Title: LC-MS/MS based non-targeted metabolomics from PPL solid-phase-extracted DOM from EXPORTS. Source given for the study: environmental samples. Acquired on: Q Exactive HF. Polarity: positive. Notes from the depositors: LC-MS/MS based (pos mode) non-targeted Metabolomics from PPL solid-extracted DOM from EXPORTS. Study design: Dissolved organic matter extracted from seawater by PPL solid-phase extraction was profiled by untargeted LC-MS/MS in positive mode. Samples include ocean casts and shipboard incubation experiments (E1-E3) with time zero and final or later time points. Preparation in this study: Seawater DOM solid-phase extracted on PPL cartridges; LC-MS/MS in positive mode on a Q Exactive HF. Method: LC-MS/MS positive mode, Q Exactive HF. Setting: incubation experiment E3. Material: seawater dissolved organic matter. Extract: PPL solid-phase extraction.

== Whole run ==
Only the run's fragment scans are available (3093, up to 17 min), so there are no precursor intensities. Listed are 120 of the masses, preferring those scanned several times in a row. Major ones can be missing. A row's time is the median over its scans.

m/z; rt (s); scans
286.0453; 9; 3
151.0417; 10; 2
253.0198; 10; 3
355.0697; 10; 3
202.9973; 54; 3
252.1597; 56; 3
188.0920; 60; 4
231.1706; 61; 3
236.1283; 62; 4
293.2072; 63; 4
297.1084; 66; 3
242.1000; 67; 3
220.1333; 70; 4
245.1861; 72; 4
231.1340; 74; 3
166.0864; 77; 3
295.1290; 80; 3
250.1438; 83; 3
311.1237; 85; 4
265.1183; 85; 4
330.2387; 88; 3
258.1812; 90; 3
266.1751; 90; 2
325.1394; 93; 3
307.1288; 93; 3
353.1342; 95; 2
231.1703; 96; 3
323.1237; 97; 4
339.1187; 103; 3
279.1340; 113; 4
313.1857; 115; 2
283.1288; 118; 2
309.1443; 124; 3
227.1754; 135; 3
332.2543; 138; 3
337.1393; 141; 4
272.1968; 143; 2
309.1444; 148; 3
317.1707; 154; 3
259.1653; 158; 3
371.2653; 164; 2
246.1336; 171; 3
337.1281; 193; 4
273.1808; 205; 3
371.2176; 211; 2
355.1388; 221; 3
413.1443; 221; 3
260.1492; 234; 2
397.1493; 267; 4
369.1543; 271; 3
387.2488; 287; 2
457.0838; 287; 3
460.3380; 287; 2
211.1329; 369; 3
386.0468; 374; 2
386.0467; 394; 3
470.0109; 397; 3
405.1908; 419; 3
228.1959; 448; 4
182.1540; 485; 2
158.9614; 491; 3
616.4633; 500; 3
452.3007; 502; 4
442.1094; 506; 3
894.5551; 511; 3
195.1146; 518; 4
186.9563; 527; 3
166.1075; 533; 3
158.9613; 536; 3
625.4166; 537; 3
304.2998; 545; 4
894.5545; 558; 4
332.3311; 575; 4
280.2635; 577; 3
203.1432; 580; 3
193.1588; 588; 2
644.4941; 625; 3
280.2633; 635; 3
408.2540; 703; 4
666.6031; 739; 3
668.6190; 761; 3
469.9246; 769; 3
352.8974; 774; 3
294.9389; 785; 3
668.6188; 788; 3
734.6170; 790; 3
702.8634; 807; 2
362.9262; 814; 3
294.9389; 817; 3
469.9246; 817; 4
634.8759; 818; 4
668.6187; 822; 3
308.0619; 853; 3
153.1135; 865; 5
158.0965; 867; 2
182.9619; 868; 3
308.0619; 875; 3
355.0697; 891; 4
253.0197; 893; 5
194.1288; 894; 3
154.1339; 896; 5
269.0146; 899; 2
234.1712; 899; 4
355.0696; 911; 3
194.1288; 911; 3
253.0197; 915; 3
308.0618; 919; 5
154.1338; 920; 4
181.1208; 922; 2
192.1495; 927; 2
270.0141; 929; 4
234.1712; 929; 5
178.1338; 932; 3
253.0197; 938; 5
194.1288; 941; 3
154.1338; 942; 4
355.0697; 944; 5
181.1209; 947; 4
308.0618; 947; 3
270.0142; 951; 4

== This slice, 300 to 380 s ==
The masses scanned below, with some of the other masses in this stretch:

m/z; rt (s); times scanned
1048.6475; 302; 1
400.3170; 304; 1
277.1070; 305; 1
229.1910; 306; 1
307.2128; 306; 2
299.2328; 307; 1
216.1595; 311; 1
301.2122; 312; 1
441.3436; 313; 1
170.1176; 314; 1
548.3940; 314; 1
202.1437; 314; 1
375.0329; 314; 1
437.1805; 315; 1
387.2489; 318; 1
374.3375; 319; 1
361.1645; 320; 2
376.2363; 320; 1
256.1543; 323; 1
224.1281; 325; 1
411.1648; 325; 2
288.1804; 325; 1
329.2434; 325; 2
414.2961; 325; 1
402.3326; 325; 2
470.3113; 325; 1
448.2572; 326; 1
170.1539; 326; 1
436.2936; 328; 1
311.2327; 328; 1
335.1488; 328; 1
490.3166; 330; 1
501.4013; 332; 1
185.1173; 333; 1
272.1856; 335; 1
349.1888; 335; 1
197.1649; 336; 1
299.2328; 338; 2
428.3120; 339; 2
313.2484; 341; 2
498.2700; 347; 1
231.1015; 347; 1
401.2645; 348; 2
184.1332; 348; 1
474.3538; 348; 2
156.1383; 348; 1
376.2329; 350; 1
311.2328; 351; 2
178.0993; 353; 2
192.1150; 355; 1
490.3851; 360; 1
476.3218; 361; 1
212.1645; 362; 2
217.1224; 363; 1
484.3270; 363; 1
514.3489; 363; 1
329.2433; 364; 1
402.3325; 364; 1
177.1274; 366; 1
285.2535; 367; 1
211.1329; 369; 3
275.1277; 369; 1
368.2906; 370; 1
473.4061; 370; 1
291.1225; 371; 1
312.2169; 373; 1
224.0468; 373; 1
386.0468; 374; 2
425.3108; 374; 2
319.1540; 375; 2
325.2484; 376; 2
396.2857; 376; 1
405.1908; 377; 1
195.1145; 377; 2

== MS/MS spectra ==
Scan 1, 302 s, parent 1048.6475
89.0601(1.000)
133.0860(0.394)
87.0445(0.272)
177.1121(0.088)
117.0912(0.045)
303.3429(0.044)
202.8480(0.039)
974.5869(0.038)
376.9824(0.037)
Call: Peaks explained: 133.0860 C6H13O3+, 89.0601 C4H9O2+, 87.0445 C4H7O2+. [M+NH4]+ of C46H94O24; best candidate, uncertain: OCCOCCOCCOCCOCCOCCOCCOCCOCCOCCOCCOCCOCCOCCOCCOCCOCCOCCOCCOCCOCCOCCOCCO.
Chance of each structure for C46H94O24 [M+NH4]+: 66% OCCOCCOCCOCCOCCOCCOCCOCCOCCOCCOCCOCCOCCOCCOCCOCCOCCOCCOCCOCCOCCOCCOCCO | 34% other

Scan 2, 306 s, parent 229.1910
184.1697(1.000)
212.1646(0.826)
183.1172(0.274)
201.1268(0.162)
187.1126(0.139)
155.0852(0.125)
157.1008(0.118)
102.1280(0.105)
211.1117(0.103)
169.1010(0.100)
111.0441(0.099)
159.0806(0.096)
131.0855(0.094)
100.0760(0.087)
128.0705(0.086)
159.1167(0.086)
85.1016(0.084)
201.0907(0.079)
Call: Neutral losses: NH3 to 212.1646, CH3NO to 184.1697. Fragment formulas: 212.1646 C12H22NO2+, 184.1697 C11H22NO+, 128.0705 C6H10NO2+, 111.0441 C6H7O2+, 102.1280 C6H16N+, 100.0760 C5H10NO+. Tentatively N'-hexylhexanediamide, CCCCCCNC(=O)CCCCC(N)=O or a related isomer (C12H24N2O2, [M+H]+).
Chance of each structure for C12H24N2O2 [M+H]+: 37% N'-hexylhexanediamide, CCCCCCNC(=O)CCCCC(N)=O | 63% other

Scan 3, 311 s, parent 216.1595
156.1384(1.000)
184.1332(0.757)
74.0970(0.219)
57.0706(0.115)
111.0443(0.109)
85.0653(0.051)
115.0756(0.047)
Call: Assigned ions: 184.1332 C10H18NO2+, 156.1384 C9H18NO+. Ion formula C11H22NO3+; adduct and structure open. Likely class: Fatty Acyls.

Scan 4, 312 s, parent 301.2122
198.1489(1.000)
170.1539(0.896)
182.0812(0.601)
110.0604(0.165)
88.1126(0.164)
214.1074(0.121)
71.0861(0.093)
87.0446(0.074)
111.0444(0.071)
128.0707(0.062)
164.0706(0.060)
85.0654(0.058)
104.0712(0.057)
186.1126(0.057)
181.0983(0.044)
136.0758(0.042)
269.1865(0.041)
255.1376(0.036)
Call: Fragments: 198.1489 C11H20NO2+, 170.1539 C10H20NO+. C15H29N2O4+; most likely C15H28N2O4 as [M+H]+. No structure assigned. Likely class: Carboxylic acids and derivatives.

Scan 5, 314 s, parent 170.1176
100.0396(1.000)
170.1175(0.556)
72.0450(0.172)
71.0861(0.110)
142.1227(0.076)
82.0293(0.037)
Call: Assigned ions: 142.1227 C8H16NO+, 100.0396 C4H6NO2+, 72.0450 C3H6NO+, 71.0861 C5H11+. Ion formula C9H16NO2+; adduct and structure open. Possibly formed in the source.

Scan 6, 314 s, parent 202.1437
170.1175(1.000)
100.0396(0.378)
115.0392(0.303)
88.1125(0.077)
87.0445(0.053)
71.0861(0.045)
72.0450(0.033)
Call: Fragment formulas: 170.1175 C9H16NO2+, 115.0392 C5H7O3+, 100.0396 C4H6NO2+. C10H20NO3+; most likely C10H19NO3 as [M+H]+. No structure assigned. Likely class: Fatty Acyls.
Chance of each structure for C10H19NO3 [M+H]+: 14% methyl 4-(3-methylbutylamino)-4-oxobutanoate, COC(=O)CCC(=O)NCCC(C)C | 12% methyl 4-oxo-4-(pentylamino)butanoate, CCCCCNC(=O)CCC(=O)OC | 74% other

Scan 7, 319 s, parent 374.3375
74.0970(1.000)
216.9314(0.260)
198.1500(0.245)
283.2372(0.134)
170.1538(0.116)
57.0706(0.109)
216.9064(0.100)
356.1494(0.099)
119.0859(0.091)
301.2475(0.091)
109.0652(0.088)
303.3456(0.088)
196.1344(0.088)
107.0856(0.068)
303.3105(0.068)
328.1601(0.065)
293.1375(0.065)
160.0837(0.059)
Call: Low-mass fragments fit 119.0859 C9H11+, 109.0652 C7H9O+, 107.0856 C8H11+, 74.0970 C4H12N+. Formula: undetermined. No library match.

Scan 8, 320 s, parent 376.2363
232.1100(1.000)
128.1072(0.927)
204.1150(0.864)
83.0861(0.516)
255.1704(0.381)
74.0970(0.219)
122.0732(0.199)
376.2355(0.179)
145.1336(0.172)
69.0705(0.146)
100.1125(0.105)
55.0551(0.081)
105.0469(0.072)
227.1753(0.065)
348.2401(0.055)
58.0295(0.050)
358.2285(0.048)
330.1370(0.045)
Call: Low-mass fragments fit 145.1336 C7H17N2O+, 128.1072 C7H14NO+, 83.0861 C6H11+, 74.0970 C4H12N+, 69.0705 C5H9+. Ranked ion formulas (unconfirmed): C18H35ClN3O3+, score 0.11. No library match.

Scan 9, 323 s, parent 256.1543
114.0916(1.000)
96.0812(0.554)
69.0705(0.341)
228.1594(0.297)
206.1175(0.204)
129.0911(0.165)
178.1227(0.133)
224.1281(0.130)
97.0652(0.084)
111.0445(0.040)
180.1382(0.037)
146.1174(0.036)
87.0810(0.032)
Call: Assigned ions: 114.0916 C6H12NO+, 96.0812 C6H10N+. Ion formula C13H22NO4+; adduct and structure open. Likely class: Fatty Acyls.

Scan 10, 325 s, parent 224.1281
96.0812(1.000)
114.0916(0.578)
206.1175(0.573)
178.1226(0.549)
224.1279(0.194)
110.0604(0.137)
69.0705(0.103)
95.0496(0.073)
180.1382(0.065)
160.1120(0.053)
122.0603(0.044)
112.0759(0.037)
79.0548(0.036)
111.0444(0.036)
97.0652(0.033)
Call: Assigned ions: 206.1175 C12H16NO2+, 114.0916 C6H12NO+, 96.0812 C6H10N+. Ion formula C12H18NO3+; adduct and structure open.

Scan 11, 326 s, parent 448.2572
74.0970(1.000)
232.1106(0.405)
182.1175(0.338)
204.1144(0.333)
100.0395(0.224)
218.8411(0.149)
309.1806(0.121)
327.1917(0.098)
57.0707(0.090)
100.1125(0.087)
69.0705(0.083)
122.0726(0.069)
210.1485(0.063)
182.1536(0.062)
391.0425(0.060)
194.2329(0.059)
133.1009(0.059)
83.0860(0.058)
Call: Low-mass fragments fit 100.1125 C6H14N+, 100.0395 C4H6NO2+, 83.0860 C6H11+, 74.0970 C4H12N+, 69.0705 C5H9+. Formula: undetermined. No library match.

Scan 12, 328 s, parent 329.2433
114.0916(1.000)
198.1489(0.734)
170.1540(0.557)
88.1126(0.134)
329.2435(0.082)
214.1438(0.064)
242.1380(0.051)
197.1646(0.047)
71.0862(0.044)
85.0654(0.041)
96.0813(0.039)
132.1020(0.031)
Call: Assigned product ions: 214.1438 C11H20NO3+, 198.1489 C11H20NO2+, 197.1646 C11H21N2O+, 170.1540 C10H20NO+, 114.0916 C6H12NO+, 88.1126 C5H14N+. Ion formula C17H33N2O4+; adduct and structure open. Likely class: Fatty Acyls.

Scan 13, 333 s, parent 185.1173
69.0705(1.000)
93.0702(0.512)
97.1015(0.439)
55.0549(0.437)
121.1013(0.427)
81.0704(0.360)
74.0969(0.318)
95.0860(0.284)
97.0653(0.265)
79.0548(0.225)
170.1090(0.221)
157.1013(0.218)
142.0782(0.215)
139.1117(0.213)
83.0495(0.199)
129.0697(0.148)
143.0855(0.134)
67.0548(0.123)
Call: Neutral losses: CH2O2 to 139.1117, CH2O2 + H2O to 121.1013. Assigned product ions: 93.0702 C7H9+, 69.0705 C5H9+. C10H17O3+; most likely C10H16O3 as [M+H]+. No structure assigned.
Chance of each structure: 18% Sebacic acid, O=C(O)CCCCCCCCC(=O)O as [M+H-H2O]+ | 3% oxacycloundecane-2,11-dione, O=C1CCCCCCCCC(=O)O1 as [M+H]+ | 79% other

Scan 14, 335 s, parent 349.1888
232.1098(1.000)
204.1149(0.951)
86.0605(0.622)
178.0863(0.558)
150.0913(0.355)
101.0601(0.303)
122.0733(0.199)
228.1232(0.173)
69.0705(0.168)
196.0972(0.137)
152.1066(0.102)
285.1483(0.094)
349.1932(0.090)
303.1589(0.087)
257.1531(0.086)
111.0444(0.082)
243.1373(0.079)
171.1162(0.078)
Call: Low-mass fragments fit 150.0913 C9H12NO+, 111.0444 C6H7O2+, 101.0601 C5H9O2+, 86.0605 C4H8NO+, 69.0705 C5H9+. Formula: undetermined. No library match.

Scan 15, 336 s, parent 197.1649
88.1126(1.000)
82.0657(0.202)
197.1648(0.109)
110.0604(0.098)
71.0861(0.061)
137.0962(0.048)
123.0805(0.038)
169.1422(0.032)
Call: Fragments: 137.0962 C9H13O+, 110.0604 C6H8NO+, 88.1126 C5H14N+, 82.0657 C5H8N+, 71.0861 C5H11+. C11H21N2O+; most likely C11H20N2O as [M+H]+. No structure assigned.

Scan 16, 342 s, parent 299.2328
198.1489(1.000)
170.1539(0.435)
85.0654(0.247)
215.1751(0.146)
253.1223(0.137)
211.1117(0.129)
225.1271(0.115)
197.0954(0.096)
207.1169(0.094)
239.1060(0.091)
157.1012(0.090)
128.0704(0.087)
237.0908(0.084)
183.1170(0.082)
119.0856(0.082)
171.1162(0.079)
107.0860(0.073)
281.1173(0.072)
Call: Peaks explained: 215.1751 C11H23N2O2+, 198.1489 C11H20NO2+, 170.1539 C10H20NO+, 85.0654 C5H9O+. Ion formula C16H31N2O3+; adduct and structure open.

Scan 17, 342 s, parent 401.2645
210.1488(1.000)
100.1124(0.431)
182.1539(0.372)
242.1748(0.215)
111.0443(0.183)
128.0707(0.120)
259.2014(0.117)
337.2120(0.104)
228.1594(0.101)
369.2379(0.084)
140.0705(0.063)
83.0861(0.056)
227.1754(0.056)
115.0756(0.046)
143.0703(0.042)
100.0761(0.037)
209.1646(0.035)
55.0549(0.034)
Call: Fragments: 210.1488 C12H20NO2+, 182.1539 C11H20NO+, 100.1124 C6H14N+. C20H37N2O6+; most likely C20H36N2O6 as [M+H]+. No structure assigned. Likely class: Fatty Acyls.
Chance of each structure for C20H36N2O6 [M+H]+: 24% COC(=O)CCCCC(=O)NCCCCCCNC(=O)CCCCC(=O)OC | 3% O=C(O)CCCCCC(=O)NCCCCCCNC(=O)CCCCCC(=O)O | 73% other

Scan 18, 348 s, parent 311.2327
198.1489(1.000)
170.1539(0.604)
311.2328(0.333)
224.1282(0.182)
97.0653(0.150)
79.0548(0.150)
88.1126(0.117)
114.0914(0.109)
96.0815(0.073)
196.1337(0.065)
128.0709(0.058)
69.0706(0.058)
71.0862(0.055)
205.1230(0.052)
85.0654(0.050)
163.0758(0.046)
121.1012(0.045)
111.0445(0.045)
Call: Peaks explained: 224.1282 C12H18NO3+, 198.1489 C11H20NO2+, 170.1539 C10H20NO+, 97.0653 C6H9O+. Ion formula C17H31N2O3+; adduct and structure open.

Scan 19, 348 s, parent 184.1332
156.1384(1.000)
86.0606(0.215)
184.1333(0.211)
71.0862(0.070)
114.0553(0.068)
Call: Assigned ions: 156.1384 C9H18NO+, 86.0606 C4H8NO+. Ion formula C10H18NO2+; adduct and structure open.

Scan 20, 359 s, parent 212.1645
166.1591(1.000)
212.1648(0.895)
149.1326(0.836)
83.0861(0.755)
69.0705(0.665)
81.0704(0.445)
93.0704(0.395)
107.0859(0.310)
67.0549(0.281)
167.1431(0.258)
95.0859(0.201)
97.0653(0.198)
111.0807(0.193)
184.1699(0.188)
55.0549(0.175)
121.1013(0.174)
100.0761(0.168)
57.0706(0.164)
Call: Assigned product ions: 166.1591 C11H20N+, 149.1326 C11H17+, 83.0861 C6H11+. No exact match. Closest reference: Dodecanedioic acid, O=C(O)CCCCCCCCCCC(=O)O ([M+H-H2O]+ 213.1485), shifted by -0.9840 (+HN -O). (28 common, 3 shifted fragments) That gives C12H22NO2+. Likely change: O replaced by NH (such as acid to amide). Treat the relationship as a lead only.

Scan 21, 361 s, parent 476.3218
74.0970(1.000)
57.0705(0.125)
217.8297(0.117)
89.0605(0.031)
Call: Low-mass fragments fit 74.0970 C4H12N+. Ranked ion formulas (unconfirmed): C24H46NO8+, score 0.33. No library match.

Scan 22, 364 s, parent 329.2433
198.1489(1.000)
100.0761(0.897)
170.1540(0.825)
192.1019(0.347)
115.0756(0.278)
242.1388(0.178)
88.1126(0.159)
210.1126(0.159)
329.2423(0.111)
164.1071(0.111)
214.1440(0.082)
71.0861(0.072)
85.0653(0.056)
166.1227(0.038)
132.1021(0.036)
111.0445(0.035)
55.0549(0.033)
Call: Assigned product ions: 242.1388 C12H20NO4+, 198.1489 C11H20NO2+, 170.1540 C10H20NO+, 115.0756 C6H11O2+, 100.0761 C5H10NO+, 88.1126 C5H14N+. Ion formula C17H33N2O4+; adduct and structure open.

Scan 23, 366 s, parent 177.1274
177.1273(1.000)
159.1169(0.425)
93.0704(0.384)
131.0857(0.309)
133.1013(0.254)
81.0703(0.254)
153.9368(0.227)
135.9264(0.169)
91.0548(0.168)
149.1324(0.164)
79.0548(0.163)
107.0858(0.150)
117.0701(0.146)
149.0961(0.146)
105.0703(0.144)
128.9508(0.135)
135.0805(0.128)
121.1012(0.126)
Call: Assigned product ions: 159.1169 C12H15+, 133.1013 C10H13+, 131.0857 C10H11+, 93.0704 C7H9+, 91.0548 C7H7+, 81.0703 C6H9+. Ion formula C12H17O+; adduct and structure open.

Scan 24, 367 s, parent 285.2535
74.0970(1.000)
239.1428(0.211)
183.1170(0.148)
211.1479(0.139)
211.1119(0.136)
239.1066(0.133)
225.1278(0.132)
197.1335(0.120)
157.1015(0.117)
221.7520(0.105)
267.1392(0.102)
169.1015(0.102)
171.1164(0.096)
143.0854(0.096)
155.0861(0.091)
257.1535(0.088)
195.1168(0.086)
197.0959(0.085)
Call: Tentative composition C16H33N2O2+. This ion alone may not settle the call.

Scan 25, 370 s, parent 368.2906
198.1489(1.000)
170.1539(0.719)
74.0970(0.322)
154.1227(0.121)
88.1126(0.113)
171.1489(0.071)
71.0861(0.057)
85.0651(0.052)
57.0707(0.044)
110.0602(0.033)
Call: Ranked ion formulas (unconfirmed): C20H38N3O3+, score 0.58. The first would be C20H37N3O3 as [M+H]+. Assuming C20H38N3O3+: peaks explained: 198.1489 C11H20NO2+, 170.1539 C10H20NO+, 154.1227 C9H16NO+, 74.0970 C4H12N+. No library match.

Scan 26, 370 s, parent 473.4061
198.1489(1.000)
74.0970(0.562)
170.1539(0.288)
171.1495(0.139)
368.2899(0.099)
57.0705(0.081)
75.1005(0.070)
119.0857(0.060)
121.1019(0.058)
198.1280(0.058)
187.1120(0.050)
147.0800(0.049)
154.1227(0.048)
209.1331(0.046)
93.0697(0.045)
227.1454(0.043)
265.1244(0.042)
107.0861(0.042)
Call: Low-mass fragments fit 171.1495 C9H19N2O+, 121.1019 C9H13+, 119.0857 C9H11+, 74.0970 C4H12N+. Ranked ion formulas (unconfirmed): C25H53N4O4+, score 0.23. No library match.

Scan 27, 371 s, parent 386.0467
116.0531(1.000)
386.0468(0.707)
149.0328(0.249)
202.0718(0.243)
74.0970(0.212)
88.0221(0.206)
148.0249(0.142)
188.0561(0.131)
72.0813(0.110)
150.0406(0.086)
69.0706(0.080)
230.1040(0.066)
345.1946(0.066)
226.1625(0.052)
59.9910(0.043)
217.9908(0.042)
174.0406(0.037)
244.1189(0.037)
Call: Low-mass fragments fit 74.0970 C4H12N+, 72.0813 C4H10N+. Formula: undetermined. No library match.

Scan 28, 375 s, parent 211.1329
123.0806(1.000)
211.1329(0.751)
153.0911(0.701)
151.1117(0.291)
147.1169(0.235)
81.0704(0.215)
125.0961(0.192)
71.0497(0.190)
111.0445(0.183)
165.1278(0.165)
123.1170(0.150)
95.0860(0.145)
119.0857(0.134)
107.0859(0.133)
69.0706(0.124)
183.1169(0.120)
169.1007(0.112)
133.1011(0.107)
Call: Fragments: 153.0911 C9H13O2+, 151.1117 C10H15O+, 123.0806 C8H11O+. Ion formula C12H19O3+; adduct and structure open.

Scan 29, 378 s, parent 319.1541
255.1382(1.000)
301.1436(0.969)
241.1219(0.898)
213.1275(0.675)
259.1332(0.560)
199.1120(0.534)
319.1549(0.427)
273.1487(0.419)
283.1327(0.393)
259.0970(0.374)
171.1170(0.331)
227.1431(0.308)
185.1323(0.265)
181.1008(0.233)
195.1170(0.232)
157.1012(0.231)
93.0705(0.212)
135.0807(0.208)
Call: Peaks explained: 301.1436 C18H21O4+, 259.1332 C16H19O3+, 255.1382 C17H19O2+, 213.1275 C15H17O+. Ion formula C18H23O5+; adduct and structure open.

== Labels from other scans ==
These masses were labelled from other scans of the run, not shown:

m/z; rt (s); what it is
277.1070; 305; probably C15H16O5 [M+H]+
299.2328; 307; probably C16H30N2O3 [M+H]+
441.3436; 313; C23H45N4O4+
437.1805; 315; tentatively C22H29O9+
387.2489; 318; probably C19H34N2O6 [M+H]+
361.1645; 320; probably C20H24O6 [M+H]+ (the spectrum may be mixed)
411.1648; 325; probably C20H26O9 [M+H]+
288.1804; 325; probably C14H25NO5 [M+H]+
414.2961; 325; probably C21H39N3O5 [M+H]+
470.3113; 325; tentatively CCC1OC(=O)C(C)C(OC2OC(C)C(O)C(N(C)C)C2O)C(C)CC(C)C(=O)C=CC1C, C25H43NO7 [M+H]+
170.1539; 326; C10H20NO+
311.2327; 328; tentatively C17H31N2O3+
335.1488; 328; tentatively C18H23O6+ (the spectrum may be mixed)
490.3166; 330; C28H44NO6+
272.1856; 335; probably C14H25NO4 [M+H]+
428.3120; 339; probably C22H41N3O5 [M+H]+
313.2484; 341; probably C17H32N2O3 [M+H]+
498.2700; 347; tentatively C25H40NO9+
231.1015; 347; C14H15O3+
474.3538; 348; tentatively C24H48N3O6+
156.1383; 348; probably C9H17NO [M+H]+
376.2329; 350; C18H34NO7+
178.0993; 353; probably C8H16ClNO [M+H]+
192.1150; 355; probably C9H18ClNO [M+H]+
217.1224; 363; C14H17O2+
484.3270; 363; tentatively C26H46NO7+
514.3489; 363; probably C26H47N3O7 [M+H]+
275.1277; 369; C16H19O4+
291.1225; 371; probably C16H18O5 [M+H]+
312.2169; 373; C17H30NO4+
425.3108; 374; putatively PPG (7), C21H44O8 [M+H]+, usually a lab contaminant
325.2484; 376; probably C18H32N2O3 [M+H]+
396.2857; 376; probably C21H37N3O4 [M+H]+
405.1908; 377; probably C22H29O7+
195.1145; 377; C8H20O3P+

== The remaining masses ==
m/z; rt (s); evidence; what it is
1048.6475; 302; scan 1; tentatively OCCOCCOCCOCCOCCOCCOCCOCCOCCOCCOCCOCCOCCOCCOCCOCCOCCOCCOCCOCCOCCOCCOCCO, C46H94O24 [M+NH4]+, usually a lab contaminant
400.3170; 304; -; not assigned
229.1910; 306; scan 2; tentatively N'-hexylhexanediamide or an isomer, C12H24N2O2 [M+H]+
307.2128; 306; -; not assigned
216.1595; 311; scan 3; C11H22NO3+
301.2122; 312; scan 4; probably C15H28N2O4 [M+H]+
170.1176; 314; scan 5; C9H16NO2+
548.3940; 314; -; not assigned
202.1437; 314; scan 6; probably C10H19NO3 [M+H]+
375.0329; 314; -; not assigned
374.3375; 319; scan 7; not assigned
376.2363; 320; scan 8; not assigned
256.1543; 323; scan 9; C13H22NO4+
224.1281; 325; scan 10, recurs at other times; C12H18NO3+ (perhaps background, or a peak's tail)
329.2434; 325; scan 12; C17H33N2O4+
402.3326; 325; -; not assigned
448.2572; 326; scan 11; not assigned
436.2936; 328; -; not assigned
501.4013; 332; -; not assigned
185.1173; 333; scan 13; probably C10H16O3 [M+H]+
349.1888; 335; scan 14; not assigned
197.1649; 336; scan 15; probably C11H20N2O [M+H]+
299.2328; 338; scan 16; C16H31N2O3+
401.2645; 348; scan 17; probably C20H36N2O6 [M+H]+
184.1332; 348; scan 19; C10H18NO2+
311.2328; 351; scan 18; C17H31N2O3+
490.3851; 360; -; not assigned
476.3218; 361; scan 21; not assigned
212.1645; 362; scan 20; C12H22NO2+
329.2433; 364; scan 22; C17H33N2O4+
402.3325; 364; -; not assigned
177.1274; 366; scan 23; C12H17O+
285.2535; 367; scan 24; tentatively C16H33N2O2+
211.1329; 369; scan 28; C12H19O3+
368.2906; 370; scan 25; not assigned
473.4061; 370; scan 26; not assigned
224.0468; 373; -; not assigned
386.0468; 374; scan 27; not assigned
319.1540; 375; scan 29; C18H23O5+